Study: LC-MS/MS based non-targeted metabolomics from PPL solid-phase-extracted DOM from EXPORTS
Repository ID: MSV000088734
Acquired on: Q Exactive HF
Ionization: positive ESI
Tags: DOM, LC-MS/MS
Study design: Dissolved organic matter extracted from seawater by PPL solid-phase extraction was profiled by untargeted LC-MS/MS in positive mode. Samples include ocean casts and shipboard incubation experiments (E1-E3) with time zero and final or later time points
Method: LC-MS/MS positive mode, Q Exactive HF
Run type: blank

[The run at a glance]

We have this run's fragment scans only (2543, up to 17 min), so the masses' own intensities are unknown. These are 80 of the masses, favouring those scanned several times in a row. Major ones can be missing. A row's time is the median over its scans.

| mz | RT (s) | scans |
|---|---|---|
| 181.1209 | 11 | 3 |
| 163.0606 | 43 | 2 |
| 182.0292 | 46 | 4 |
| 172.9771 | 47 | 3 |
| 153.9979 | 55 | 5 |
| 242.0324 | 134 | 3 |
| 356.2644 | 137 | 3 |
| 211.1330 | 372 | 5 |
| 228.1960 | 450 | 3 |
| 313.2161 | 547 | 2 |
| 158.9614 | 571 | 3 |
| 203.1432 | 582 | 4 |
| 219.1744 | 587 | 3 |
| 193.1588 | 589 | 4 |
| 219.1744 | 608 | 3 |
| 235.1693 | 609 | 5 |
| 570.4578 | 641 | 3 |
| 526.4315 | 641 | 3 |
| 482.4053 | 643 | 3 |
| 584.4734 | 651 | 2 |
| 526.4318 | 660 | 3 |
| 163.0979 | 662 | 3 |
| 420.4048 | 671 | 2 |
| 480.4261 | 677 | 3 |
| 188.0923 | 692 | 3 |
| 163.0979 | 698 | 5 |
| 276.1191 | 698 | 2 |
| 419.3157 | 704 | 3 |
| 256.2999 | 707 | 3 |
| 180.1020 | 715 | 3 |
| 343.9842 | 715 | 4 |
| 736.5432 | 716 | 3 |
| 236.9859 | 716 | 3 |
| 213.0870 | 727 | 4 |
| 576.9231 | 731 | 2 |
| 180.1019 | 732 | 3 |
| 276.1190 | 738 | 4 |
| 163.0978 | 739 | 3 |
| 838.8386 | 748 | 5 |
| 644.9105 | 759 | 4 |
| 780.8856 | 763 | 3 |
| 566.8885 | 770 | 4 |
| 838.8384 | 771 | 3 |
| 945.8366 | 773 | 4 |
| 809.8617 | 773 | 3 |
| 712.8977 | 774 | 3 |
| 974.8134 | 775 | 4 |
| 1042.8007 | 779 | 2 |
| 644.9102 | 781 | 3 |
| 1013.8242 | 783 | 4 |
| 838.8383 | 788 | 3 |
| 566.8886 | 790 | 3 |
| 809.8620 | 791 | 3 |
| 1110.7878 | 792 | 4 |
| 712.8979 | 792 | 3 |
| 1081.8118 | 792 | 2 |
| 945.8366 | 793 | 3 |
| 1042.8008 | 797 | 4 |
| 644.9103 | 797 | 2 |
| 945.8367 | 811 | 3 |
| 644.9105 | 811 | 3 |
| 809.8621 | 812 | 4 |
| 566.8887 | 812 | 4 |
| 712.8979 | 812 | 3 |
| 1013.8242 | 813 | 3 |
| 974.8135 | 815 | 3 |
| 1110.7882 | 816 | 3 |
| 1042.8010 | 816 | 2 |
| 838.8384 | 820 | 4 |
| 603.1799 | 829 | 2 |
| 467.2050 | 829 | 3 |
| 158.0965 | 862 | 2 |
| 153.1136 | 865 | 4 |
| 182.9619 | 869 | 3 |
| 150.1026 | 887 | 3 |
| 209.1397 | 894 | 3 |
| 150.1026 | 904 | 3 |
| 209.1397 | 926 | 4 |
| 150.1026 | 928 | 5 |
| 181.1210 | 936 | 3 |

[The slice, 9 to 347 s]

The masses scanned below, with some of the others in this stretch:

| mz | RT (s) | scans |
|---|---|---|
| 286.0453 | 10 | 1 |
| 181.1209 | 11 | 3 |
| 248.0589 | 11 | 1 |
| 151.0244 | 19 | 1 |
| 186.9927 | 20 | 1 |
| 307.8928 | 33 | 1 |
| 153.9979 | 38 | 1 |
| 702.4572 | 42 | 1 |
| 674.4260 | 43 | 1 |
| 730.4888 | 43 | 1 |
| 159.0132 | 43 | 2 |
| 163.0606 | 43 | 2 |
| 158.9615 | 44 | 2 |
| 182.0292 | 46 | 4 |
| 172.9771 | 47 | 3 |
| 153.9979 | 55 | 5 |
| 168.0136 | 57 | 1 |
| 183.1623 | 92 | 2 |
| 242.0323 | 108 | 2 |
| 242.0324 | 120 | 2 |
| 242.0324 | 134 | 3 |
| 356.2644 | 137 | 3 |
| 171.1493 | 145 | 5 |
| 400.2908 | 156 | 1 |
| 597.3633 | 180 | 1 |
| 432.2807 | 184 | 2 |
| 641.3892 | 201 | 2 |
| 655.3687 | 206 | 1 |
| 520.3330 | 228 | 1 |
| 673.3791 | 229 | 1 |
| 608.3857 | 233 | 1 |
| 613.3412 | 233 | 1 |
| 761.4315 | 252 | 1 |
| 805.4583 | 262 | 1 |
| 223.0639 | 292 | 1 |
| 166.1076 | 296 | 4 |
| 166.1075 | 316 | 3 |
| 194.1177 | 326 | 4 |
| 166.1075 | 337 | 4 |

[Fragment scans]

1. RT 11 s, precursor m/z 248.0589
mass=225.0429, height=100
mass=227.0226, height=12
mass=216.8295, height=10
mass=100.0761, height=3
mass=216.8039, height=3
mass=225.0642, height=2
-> Reads as siloxane background ion.

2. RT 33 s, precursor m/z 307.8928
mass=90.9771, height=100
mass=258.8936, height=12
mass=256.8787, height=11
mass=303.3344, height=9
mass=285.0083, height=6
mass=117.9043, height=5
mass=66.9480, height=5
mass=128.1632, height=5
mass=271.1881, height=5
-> Reads as inorganic or metal-containing ion.

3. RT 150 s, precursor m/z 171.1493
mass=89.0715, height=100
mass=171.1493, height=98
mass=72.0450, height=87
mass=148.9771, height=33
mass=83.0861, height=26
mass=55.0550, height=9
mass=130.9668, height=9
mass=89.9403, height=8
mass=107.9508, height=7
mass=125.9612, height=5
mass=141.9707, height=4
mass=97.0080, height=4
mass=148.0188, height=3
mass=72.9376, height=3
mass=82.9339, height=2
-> Peaks explained: 89.0715 C3H9N2O+, 83.0861 C6H11+, 72.0450 C3H6NO+, 55.0550 C4H7+. Ion C9H19N2O+, likely [M+H]+ of C9H18N2O; structure open.
Chance of each structure for C9H18N2O [M+H]+: 3-Cyclohexyl-1,1-dimethylurea, CN(C)C(=O)NC1CCCCC1 0.36; other 0.64

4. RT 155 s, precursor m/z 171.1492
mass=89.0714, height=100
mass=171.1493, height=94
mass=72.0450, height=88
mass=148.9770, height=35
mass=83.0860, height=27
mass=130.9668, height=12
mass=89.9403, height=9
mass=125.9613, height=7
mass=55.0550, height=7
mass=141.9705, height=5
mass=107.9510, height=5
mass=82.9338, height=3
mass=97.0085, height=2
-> Ion C9H19N2O+, likely [M+H]+ of C9H18N2O; structure open.
Chance of each structure for C9H18N2O [M+H]+: 3-Cyclohexyl-1,1-dimethylurea, CN(C)C(=O)NC1CCCCC1 0.36; other 0.64

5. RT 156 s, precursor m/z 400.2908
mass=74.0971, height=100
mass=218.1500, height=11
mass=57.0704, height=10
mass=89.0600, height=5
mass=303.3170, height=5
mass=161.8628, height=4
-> Formula: undetermined. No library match.

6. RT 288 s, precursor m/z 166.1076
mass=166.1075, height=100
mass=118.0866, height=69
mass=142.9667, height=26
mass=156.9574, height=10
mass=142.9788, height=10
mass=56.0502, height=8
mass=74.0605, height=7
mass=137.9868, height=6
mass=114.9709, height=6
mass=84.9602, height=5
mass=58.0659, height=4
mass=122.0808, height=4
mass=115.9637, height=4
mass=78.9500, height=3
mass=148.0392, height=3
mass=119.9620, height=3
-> Fragment formulas: 122.0808 C4H12NO3+, 118.0866 C5H12NO2+, 74.0605 C3H8NO+, 58.0659 C3H8N+, 56.0502 C3H6N+. Ion formula C6H16NO4+; adduct and structure open.
Chance of each structure for C6H15NO4 [M+H]+: 2-hydroxy-N,N-bis(2-hydroxyethyl)ethanamine oxide, [O-][N+](CCO)(CCO)CCO 0.45; other 0.55

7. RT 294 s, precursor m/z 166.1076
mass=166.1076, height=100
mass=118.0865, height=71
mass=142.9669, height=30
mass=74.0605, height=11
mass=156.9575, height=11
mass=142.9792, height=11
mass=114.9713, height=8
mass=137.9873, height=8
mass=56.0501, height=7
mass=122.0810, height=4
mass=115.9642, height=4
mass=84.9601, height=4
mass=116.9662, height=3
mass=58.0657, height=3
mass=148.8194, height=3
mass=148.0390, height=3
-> Ion formula C6H16NO4+; adduct and structure open.
Chance of each structure for C6H15NO4 [M+H]+: 2-hydroxy-N,N-bis(2-hydroxyethyl)ethanamine oxide, [O-][N+](CCO)(CCO)CCO 0.45; other 0.55

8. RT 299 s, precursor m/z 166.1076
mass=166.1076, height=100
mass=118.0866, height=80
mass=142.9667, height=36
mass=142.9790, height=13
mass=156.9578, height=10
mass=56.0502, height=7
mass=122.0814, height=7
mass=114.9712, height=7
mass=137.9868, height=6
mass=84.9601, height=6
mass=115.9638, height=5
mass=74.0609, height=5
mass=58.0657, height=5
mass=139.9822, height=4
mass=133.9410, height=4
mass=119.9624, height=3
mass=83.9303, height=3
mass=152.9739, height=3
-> Peaks explained: 118.0866 C5H12NO2+, 56.0502 C3H6N+. Ion formula C6H16NO4+; adduct and structure open.
Chance of each structure for C6H15NO4 [M+H]+: 2-hydroxy-N,N-bis(2-hydroxyethyl)ethanamine oxide, [O-][N+](CCO)(CCO)CCO 0.45; other 0.55

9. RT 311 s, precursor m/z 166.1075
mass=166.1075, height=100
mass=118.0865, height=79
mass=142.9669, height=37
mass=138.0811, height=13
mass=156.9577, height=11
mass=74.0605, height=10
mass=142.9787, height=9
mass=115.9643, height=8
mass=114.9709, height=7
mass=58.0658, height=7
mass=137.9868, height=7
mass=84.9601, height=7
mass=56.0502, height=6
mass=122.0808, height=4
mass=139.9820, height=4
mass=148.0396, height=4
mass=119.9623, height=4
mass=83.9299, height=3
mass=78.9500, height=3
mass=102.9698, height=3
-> Assigned product ions: 118.0865 C5H12NO2+, 74.0605 C3H8NO+. Ion formula C6H16NO4+; adduct and structure open.
Chance of each structure for C6H15NO4 [M+H]+: 2-hydroxy-N,N-bis(2-hydroxyethyl)ethanamine oxide, [O-][N+](CCO)(CCO)CCO 0.45; other 0.55

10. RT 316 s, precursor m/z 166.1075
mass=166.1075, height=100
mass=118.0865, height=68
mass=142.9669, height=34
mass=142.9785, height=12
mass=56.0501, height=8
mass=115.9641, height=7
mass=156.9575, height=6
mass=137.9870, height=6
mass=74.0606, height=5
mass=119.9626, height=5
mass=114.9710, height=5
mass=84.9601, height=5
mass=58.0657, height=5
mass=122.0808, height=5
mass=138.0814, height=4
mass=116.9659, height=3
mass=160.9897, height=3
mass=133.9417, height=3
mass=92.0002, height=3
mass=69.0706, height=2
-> Ion formula C6H16NO4+; adduct and structure open.
Chance of each structure for C6H15NO4 [M+H]+: 2-hydroxy-N,N-bis(2-hydroxyethyl)ethanamine oxide, [O-][N+](CCO)(CCO)CCO 0.45; other 0.55

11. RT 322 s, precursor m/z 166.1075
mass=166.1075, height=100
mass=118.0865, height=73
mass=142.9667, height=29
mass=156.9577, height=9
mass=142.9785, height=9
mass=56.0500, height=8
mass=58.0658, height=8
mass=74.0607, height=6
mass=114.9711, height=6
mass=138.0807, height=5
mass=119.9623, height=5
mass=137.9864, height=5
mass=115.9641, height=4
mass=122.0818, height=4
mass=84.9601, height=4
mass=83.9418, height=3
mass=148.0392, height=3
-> Assigned ions: 118.0865 C5H12NO2+, 56.0500 C3H6N+. Ion formula C6H16NO4+; adduct and structure open.
Chance of each structure for C6H15NO4 [M+H]+: 2-hydroxy-N,N-bis(2-hydroxyethyl)ethanamine oxide, [O-][N+](CCO)(CCO)CCO 0.45; other 0.55

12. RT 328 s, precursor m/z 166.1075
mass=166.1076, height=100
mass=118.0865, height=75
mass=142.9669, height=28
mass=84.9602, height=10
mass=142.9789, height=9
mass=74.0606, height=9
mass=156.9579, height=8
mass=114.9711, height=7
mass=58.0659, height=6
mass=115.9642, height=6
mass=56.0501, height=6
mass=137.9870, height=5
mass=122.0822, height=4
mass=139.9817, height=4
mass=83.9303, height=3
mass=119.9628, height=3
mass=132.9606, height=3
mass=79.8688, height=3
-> Ion formula C6H16NO4+; adduct and structure open.
Chance of each structure for C6H15NO4 [M+H]+: 2-hydroxy-N,N-bis(2-hydroxyethyl)ethanamine oxide, [O-][N+](CCO)(CCO)CCO 0.45; other 0.55

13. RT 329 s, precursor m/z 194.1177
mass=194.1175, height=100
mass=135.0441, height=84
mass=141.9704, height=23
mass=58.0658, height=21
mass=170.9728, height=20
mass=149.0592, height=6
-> Ion C11H16NO2+, likely [M+H]+ of C11H15NO2; structure open.
Chance of each structure for C11H15NO2 [M+H]+: 1,3-Benzodioxolylbutanamine, CCC(N)Cc1ccc2c(c1)OCO2 0.08; CNC(C)Cc1cccc(C(=O)O)c1 (in silico) 0.05; other 0.87

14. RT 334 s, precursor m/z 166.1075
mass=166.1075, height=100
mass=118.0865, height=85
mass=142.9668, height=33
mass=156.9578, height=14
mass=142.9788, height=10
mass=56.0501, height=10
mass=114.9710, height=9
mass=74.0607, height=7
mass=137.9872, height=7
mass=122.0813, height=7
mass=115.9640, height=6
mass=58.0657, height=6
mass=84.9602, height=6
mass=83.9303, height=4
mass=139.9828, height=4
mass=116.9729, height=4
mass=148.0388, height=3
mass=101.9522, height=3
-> Fragment formulas: 118.0865 C5H12NO2+, 56.0501 C3H6N+. Ion formula C6H16NO4+; adduct and structure open.
Chance of each structure for C6H15NO4 [M+H]+: 2-hydroxy-N,N-bis(2-hydroxyethyl)ethanamine oxide, [O-][N+](CCO)(CCO)CCO 0.45; other 0.55

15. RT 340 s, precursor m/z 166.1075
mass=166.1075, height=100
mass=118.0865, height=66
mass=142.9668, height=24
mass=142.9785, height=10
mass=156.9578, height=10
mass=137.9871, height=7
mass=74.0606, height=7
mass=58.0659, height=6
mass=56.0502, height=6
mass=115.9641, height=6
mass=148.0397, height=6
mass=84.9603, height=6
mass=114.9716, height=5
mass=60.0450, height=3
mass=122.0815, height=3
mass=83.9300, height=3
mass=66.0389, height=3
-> Peaks explained: 118.0865 C5H12NO2+, 74.0606 C3H8NO+, 58.0659 C3H8N+. Ion formula C6H16NO4+; adduct and structure open.
Chance of each structure for C6H15NO4 [M+H]+: 2-hydroxy-N,N-bis(2-hydroxyethyl)ethanamine oxide, [O-][N+](CCO)(CCO)CCO 0.45; other 0.55

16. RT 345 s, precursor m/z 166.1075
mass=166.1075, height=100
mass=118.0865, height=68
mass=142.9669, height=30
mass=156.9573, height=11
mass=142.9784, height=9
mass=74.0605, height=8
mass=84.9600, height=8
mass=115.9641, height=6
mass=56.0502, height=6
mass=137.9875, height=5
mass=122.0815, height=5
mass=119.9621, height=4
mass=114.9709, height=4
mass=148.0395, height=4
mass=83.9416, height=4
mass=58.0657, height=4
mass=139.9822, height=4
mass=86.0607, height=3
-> Peaks explained: 122.0815 C4H12NO3+, 118.0865 C5H12NO2+, 74.0605 C3H8NO+, 56.0502 C3H6N+. Ion formula C6H16NO4+; adduct and structure open.
Chance of each structure for C6H15NO4 [M+H]+: 2-hydroxy-N,N-bis(2-hydroxyethyl)ethanamine oxide, [O-][N+](CCO)(CCO)CCO 0.45; other 0.55

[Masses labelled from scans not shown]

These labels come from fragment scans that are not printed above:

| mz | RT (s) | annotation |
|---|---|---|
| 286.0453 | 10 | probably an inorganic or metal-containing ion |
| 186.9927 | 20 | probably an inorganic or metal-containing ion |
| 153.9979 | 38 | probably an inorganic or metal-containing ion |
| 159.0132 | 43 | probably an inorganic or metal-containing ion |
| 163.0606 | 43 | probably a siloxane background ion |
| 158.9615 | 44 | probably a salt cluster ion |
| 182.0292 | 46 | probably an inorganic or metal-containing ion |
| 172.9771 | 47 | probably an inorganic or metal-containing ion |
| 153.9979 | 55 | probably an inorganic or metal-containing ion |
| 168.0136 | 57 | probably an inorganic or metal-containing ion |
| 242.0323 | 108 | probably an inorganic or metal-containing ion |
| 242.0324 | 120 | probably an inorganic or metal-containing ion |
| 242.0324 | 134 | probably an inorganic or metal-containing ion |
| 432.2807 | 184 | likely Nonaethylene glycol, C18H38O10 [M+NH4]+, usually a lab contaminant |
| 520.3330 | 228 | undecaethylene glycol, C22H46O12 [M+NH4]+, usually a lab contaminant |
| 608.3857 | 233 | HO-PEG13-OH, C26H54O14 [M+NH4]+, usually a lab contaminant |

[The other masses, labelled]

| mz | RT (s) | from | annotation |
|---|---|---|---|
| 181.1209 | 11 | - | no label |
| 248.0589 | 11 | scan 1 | probably a siloxane background ion |
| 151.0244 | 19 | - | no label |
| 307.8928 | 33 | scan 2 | probably an inorganic or metal-containing ion |
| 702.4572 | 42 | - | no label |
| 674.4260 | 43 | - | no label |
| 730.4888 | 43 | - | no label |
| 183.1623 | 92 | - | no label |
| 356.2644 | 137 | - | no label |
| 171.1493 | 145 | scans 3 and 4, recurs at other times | probably C9H18N2O [M+H]+ (perhaps background, or a peak's tail) |
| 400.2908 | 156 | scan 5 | no label |
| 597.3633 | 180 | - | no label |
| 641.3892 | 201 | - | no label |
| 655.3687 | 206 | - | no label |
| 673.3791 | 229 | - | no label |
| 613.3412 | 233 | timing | probably [M+Na]+ of the molecule that gives 608.3857 (HO-PEG13-OH), usually a lab contaminant |
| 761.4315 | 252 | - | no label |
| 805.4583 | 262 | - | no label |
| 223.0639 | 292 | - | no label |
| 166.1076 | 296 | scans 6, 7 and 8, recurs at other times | C6H16NO4+ (perhaps background, or a peak's tail) |
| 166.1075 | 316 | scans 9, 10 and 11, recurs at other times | C6H16NO4+ (perhaps background, or a peak's tail) |
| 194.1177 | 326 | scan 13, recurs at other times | probably C11H15NO2 [M+H]+ (perhaps background, or a peak's tail) |
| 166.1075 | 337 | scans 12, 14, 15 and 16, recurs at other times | C6H16NO4+ (perhaps background, or a peak's tail) |

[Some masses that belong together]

- At 233 s, 2 masses probably come from one molecule, HO-PEG13-OH (C26H54O14), usually a lab contaminant: 608.3857 [M+NH4]+ and 613.3412 [M+Na]+.